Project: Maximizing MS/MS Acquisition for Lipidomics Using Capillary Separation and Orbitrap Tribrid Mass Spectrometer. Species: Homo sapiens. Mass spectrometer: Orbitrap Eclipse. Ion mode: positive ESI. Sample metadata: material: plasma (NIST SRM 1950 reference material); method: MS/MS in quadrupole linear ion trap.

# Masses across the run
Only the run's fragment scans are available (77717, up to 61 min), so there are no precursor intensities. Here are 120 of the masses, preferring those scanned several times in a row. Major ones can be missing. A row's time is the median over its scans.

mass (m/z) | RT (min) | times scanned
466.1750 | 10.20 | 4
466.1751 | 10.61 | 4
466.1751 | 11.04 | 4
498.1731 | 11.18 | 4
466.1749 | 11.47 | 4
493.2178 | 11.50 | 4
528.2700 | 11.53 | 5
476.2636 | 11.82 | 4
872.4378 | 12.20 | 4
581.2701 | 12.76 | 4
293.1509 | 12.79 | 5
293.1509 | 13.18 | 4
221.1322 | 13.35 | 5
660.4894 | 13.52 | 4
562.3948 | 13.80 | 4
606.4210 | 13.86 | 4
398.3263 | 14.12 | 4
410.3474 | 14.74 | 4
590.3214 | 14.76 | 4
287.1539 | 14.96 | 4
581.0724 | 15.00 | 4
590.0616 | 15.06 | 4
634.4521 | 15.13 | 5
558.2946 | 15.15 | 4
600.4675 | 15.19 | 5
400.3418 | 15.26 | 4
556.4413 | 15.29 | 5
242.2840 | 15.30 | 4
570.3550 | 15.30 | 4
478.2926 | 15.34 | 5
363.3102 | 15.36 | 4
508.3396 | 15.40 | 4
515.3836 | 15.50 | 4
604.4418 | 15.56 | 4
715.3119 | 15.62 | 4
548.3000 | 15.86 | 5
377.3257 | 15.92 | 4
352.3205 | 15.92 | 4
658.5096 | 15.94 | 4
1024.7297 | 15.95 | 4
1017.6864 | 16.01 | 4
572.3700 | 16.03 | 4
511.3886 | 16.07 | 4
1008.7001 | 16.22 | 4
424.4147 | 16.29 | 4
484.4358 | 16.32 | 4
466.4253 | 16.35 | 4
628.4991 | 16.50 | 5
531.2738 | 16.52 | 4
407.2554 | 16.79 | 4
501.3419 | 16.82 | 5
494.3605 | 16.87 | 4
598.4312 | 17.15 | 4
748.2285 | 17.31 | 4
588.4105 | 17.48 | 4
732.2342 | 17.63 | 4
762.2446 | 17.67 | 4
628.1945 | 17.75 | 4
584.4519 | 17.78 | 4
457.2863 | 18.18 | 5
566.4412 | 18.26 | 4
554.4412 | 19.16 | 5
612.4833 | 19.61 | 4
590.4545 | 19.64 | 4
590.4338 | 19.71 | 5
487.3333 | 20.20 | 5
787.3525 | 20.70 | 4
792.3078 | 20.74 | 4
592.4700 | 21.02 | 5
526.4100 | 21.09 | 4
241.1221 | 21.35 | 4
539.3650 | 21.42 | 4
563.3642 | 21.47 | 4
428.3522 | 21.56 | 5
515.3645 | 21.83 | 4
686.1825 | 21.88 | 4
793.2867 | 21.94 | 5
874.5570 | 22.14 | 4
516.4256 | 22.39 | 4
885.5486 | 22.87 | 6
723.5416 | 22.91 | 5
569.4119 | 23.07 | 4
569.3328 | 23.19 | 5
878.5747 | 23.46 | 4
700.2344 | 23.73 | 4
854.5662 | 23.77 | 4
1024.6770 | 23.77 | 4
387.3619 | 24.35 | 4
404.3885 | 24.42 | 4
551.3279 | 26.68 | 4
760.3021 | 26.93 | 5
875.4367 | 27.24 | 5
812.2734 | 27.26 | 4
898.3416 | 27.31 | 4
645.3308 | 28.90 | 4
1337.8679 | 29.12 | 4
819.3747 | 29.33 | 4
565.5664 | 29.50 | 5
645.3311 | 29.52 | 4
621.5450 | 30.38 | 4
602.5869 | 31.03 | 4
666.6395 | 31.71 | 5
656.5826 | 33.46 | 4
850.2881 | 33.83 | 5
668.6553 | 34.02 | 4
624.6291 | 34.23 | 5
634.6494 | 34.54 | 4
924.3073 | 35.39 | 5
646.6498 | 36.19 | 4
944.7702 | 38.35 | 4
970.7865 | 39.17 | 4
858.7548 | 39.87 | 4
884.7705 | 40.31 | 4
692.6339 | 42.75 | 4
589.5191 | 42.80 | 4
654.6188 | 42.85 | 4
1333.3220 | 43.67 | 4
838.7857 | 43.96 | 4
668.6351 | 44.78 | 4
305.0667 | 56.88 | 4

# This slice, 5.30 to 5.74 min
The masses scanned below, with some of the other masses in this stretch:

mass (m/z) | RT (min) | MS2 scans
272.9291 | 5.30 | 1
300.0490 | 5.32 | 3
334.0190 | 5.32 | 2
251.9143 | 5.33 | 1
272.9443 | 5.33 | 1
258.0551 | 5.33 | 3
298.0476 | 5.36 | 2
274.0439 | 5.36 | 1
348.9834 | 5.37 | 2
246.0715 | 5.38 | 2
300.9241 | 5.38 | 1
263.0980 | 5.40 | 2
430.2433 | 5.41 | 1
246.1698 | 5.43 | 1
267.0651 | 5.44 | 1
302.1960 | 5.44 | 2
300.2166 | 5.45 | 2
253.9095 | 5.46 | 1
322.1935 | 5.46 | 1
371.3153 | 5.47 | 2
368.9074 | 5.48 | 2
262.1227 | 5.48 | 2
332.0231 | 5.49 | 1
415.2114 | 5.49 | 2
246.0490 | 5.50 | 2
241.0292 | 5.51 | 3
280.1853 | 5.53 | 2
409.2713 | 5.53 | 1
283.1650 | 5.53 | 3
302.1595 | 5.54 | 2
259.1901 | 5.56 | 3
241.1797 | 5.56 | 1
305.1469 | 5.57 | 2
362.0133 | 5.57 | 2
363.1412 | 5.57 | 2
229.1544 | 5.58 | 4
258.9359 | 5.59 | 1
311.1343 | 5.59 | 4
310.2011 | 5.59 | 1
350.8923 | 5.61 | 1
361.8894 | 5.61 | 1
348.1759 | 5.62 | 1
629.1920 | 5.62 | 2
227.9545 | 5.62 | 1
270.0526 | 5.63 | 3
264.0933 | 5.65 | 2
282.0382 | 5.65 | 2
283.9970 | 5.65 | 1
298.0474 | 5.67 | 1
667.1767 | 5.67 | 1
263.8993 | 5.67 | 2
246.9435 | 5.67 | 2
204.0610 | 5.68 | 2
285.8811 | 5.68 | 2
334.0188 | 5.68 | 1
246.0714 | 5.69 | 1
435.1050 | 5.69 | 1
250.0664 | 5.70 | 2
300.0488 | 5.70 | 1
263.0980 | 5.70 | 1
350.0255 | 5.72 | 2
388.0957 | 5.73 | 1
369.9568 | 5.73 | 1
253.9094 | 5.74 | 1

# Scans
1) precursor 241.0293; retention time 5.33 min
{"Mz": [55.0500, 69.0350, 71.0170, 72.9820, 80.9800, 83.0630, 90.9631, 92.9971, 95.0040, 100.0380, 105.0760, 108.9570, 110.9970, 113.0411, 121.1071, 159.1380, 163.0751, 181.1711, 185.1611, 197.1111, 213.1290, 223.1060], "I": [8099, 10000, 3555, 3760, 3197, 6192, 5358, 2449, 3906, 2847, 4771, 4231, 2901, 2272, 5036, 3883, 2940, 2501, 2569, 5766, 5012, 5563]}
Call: No confident match or formula.

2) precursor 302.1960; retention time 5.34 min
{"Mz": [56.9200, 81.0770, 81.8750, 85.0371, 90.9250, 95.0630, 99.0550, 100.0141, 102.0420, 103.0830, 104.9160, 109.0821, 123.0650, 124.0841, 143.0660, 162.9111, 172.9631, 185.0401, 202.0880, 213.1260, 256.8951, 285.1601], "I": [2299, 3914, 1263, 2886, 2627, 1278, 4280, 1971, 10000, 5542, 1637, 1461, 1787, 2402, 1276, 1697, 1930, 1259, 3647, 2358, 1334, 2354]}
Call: Tentative composition C15H28NO5+. This scan alone may not settle the call. Some main peaks are unassigned, so the spectrum may be mixed.

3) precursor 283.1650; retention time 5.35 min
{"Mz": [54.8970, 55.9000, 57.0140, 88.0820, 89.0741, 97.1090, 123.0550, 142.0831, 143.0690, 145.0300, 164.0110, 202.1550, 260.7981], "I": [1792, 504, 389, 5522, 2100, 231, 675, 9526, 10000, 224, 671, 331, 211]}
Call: Tentative composition C14H23N2O4+. This scan alone may not settle the call. Some main peaks are unassigned, so the spectrum may be mixed.

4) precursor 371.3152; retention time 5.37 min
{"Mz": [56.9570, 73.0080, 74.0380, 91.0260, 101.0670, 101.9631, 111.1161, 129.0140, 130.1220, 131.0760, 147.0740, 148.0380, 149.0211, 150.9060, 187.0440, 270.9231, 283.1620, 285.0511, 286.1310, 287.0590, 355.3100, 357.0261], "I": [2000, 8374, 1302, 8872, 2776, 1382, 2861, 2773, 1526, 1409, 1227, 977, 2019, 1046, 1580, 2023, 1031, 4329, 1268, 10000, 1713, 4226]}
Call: No confident match or formula.

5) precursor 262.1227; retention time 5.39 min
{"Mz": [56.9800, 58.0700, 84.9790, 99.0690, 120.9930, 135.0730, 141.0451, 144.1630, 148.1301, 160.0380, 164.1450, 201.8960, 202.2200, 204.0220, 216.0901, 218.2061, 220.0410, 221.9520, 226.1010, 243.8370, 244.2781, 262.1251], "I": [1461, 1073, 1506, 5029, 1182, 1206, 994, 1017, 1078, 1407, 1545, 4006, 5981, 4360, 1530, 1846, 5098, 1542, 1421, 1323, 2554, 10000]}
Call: Mass differences fit 2 H2O to 226.1010, H3PO4 to 164.1450.

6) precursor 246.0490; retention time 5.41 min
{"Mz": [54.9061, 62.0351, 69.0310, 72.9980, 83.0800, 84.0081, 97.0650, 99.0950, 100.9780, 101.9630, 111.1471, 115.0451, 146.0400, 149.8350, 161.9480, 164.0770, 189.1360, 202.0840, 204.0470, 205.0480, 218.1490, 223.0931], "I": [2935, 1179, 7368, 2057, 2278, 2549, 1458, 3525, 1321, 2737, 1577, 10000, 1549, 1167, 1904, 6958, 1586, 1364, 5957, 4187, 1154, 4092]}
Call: Unknown.

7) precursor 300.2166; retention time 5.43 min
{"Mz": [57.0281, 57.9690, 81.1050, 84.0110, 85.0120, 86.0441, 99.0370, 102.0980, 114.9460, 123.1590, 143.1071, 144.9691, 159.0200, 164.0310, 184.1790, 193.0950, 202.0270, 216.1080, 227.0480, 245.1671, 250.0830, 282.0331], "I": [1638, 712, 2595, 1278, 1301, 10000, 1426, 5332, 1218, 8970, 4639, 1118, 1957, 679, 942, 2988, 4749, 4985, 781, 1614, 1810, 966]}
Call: Tentative composition C16H30NO4+. This scan alone may not settle the call. Some main peaks are unassigned, so the spectrum may be mixed.

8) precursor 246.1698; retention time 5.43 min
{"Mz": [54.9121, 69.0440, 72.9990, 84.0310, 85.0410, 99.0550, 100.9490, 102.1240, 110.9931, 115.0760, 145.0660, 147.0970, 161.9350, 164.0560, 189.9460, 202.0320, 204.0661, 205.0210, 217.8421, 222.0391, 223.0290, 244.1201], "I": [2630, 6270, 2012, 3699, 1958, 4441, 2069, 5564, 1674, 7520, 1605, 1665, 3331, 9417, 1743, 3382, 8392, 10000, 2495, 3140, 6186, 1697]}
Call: Tentative composition C12H24NO4+. Some main peaks are unassigned, so the spectrum may be mixed.

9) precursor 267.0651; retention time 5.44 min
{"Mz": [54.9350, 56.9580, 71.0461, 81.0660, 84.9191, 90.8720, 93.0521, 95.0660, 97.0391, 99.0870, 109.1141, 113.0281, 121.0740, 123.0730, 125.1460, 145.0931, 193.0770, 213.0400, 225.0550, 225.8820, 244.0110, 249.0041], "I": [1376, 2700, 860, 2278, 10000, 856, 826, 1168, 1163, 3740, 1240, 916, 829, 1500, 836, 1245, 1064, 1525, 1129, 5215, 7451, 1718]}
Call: Mass differences fit C2H2O to 225.0550.

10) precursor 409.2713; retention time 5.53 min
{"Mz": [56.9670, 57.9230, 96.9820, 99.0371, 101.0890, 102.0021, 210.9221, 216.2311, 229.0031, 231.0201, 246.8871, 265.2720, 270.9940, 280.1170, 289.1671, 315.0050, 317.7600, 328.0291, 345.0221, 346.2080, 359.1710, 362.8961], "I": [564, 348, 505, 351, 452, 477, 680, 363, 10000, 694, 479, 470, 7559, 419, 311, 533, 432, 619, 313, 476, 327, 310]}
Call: Tentative composition C22H42KO4+. Another ion of the same compound would help confirm this. Some main peaks are unassigned, so the spectrum may be mixed.

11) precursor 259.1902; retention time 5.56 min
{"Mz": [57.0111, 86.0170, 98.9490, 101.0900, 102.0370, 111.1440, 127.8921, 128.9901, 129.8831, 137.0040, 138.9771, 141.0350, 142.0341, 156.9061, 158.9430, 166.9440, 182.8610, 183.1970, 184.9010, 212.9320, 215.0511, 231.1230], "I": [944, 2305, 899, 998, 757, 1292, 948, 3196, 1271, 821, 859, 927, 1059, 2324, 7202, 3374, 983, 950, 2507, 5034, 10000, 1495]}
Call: Tentative composition C14H27O4+. Another ion of the same compound would help confirm this. Some main peaks are unassigned, so the spectrum may be mixed.

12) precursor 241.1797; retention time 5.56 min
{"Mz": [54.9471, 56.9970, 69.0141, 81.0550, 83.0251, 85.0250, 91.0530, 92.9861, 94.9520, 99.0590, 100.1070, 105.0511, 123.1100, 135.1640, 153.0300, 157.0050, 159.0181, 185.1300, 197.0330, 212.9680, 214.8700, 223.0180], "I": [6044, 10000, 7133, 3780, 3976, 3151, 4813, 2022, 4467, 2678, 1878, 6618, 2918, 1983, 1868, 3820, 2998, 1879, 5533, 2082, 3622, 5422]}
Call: Tentative composition C14H25O3+. Some main peaks are unassigned, so the spectrum may be mixed.

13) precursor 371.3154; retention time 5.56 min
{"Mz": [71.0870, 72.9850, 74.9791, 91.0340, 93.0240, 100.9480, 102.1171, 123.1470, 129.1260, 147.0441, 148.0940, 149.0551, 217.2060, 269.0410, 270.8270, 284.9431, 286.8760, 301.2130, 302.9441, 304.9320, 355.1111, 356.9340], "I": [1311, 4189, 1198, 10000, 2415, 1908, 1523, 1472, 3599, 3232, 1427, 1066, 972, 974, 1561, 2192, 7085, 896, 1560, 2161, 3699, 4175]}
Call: Tentative composition C22H43O4+. Some main peaks are unassigned, so the spectrum may be mixed.

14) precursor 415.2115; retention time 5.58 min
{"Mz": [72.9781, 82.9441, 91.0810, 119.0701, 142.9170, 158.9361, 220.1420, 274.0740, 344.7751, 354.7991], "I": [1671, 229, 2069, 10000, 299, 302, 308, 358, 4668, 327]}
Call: Tentative composition C24H31O6+.
Fragment ions: m/z 119.0701 C5H11O3+

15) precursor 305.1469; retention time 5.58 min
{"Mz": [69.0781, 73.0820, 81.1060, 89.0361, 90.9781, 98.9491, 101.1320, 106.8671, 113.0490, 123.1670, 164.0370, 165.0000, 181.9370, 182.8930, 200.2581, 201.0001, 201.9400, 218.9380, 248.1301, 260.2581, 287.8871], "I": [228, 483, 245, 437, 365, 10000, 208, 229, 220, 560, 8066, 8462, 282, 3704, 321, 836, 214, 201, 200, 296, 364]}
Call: Ion formula C14H22N2NaO4+; adduct and structure open. This scan alone may not settle the call. Some main peaks are unassigned, so the spectrum may be mixed.

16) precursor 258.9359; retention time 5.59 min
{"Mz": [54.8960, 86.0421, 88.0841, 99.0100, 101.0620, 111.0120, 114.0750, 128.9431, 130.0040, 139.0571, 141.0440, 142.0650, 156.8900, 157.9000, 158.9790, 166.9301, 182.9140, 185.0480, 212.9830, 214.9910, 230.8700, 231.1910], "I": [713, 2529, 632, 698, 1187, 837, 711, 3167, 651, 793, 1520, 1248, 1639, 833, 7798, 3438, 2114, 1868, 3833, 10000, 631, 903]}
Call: No confident match or formula.

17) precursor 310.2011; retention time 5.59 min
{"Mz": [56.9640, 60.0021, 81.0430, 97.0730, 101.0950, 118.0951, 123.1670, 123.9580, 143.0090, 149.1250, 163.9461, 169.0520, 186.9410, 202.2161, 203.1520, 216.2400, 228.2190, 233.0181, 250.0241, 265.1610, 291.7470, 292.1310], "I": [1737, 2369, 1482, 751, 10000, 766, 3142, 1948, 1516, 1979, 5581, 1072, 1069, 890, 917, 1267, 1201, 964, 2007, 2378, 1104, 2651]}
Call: Ion formula C17H28NO4+; adduct and structure open. Some main peaks are unassigned, so the spectrum may be mixed.

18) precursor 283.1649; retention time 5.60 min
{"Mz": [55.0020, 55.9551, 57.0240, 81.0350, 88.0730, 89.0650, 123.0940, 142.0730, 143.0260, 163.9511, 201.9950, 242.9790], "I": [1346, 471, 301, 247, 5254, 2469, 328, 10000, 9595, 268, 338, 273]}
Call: Tentative composition C14H23N2O4+. This scan alone may not settle the call.

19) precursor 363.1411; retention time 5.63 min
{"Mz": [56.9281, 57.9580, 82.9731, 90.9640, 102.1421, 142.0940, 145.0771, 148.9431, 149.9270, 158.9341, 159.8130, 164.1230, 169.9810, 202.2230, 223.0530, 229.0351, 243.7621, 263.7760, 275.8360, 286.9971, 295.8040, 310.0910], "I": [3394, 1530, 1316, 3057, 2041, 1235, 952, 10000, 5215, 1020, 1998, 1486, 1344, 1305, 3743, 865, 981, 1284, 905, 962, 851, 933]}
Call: Tentative composition C17H24NaO7+. Some main peaks are unassigned, so the spectrum may be mixed.

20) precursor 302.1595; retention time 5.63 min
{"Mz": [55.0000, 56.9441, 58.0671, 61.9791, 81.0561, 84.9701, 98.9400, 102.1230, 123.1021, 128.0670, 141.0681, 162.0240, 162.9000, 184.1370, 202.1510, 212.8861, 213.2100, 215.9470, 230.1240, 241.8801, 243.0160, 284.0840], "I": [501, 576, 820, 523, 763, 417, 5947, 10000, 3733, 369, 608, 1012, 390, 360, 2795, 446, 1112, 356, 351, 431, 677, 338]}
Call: Ion formula C14H24NO6+; adduct and structure open. This scan alone may not settle the call. Some main peaks are unassigned, so the spectrum may be mixed.

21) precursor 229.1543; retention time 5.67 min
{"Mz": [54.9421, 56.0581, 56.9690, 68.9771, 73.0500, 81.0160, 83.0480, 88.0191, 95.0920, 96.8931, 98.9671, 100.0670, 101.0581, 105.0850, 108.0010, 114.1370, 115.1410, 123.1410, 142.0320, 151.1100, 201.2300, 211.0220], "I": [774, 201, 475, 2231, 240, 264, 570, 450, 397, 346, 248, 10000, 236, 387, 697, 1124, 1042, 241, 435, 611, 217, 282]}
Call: Tentative composition C11H21N2O3+. This scan alone may not settle the call. Some main peaks are unassigned, so the spectrum may be mixed.

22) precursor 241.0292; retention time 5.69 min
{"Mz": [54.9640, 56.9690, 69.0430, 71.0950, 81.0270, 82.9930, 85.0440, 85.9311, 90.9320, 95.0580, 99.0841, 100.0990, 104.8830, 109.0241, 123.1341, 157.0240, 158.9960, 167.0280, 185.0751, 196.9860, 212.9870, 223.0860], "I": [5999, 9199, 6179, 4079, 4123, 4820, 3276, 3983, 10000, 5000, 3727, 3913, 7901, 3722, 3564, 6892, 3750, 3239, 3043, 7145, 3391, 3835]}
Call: Mass differences fit C2H2O3 to 167.0280.

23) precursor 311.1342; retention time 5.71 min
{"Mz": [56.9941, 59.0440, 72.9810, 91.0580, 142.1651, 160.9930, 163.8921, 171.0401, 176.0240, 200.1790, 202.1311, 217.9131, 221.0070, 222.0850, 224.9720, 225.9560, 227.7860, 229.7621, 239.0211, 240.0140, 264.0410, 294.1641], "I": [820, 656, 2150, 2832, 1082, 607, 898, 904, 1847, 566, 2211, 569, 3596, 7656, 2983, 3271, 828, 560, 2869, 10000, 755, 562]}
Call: Reads as siloxane background ion. This scan alone may not settle the call.

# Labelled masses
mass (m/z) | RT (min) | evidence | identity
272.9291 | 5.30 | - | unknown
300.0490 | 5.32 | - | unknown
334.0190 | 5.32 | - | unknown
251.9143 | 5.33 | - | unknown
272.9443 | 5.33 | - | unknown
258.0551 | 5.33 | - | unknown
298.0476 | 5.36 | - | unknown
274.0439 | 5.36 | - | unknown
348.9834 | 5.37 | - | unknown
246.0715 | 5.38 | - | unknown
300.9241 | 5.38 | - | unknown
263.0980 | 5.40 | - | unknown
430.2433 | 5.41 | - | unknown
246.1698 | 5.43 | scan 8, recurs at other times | tentatively C12H24NO4+ (the spectrum may be mixed) (perhaps background, or a peak's tail)
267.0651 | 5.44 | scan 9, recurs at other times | unknown (perhaps background, or a peak's tail)
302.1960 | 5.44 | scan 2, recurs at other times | tentatively C15H28NO5+ (the spectrum may be mixed) (perhaps background, or a peak's tail)
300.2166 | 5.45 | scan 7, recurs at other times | tentatively C16H30NO4+ (the spectrum may be mixed) (perhaps background, or a peak's tail)
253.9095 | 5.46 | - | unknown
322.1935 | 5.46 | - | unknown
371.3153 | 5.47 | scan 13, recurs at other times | tentatively C22H43O4+ (the spectrum may be mixed) (perhaps background, or a peak's tail)
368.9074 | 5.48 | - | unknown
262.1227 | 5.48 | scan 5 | unknown
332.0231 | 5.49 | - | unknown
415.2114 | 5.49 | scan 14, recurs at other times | tentatively C24H31O6+ (perhaps background, or a peak's tail)
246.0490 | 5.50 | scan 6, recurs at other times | unknown (perhaps background, or a peak's tail)
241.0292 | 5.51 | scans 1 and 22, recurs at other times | unknown (perhaps background, or a peak's tail)
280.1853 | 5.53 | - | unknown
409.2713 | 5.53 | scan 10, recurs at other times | tentatively C22H42KO4+ (the spectrum may be mixed) (perhaps background, or a peak's tail)
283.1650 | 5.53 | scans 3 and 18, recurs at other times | tentatively C14H23N2O4+ (the spectrum may be mixed) (perhaps background, or a peak's tail)
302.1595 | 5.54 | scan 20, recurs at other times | probably C14H24NO6+ (the spectrum may be mixed) (perhaps background, or a peak's tail)
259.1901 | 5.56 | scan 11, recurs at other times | tentatively C14H27O4+ (the spectrum may be mixed) (perhaps background, or a peak's tail)
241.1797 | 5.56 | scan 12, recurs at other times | tentatively C14H25O3+ (the spectrum may be mixed) (perhaps background, or a peak's tail)
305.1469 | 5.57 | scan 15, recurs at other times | probably C14H22N2NaO4+ (the spectrum may be mixed) (perhaps background, or a peak's tail)
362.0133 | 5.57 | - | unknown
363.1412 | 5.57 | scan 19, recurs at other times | tentatively C17H24NaO7+ (the spectrum may be mixed) (perhaps background, or a peak's tail)
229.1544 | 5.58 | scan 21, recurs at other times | tentatively C11H21N2O3+ (the spectrum may be mixed) (perhaps background, or a peak's tail)
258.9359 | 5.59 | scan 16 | unknown
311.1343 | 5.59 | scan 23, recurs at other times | probably a siloxane background ion (perhaps background, or a peak's tail)
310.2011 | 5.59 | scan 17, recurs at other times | probably C17H28NO4+ (the spectrum may be mixed) (perhaps background, or a peak's tail)
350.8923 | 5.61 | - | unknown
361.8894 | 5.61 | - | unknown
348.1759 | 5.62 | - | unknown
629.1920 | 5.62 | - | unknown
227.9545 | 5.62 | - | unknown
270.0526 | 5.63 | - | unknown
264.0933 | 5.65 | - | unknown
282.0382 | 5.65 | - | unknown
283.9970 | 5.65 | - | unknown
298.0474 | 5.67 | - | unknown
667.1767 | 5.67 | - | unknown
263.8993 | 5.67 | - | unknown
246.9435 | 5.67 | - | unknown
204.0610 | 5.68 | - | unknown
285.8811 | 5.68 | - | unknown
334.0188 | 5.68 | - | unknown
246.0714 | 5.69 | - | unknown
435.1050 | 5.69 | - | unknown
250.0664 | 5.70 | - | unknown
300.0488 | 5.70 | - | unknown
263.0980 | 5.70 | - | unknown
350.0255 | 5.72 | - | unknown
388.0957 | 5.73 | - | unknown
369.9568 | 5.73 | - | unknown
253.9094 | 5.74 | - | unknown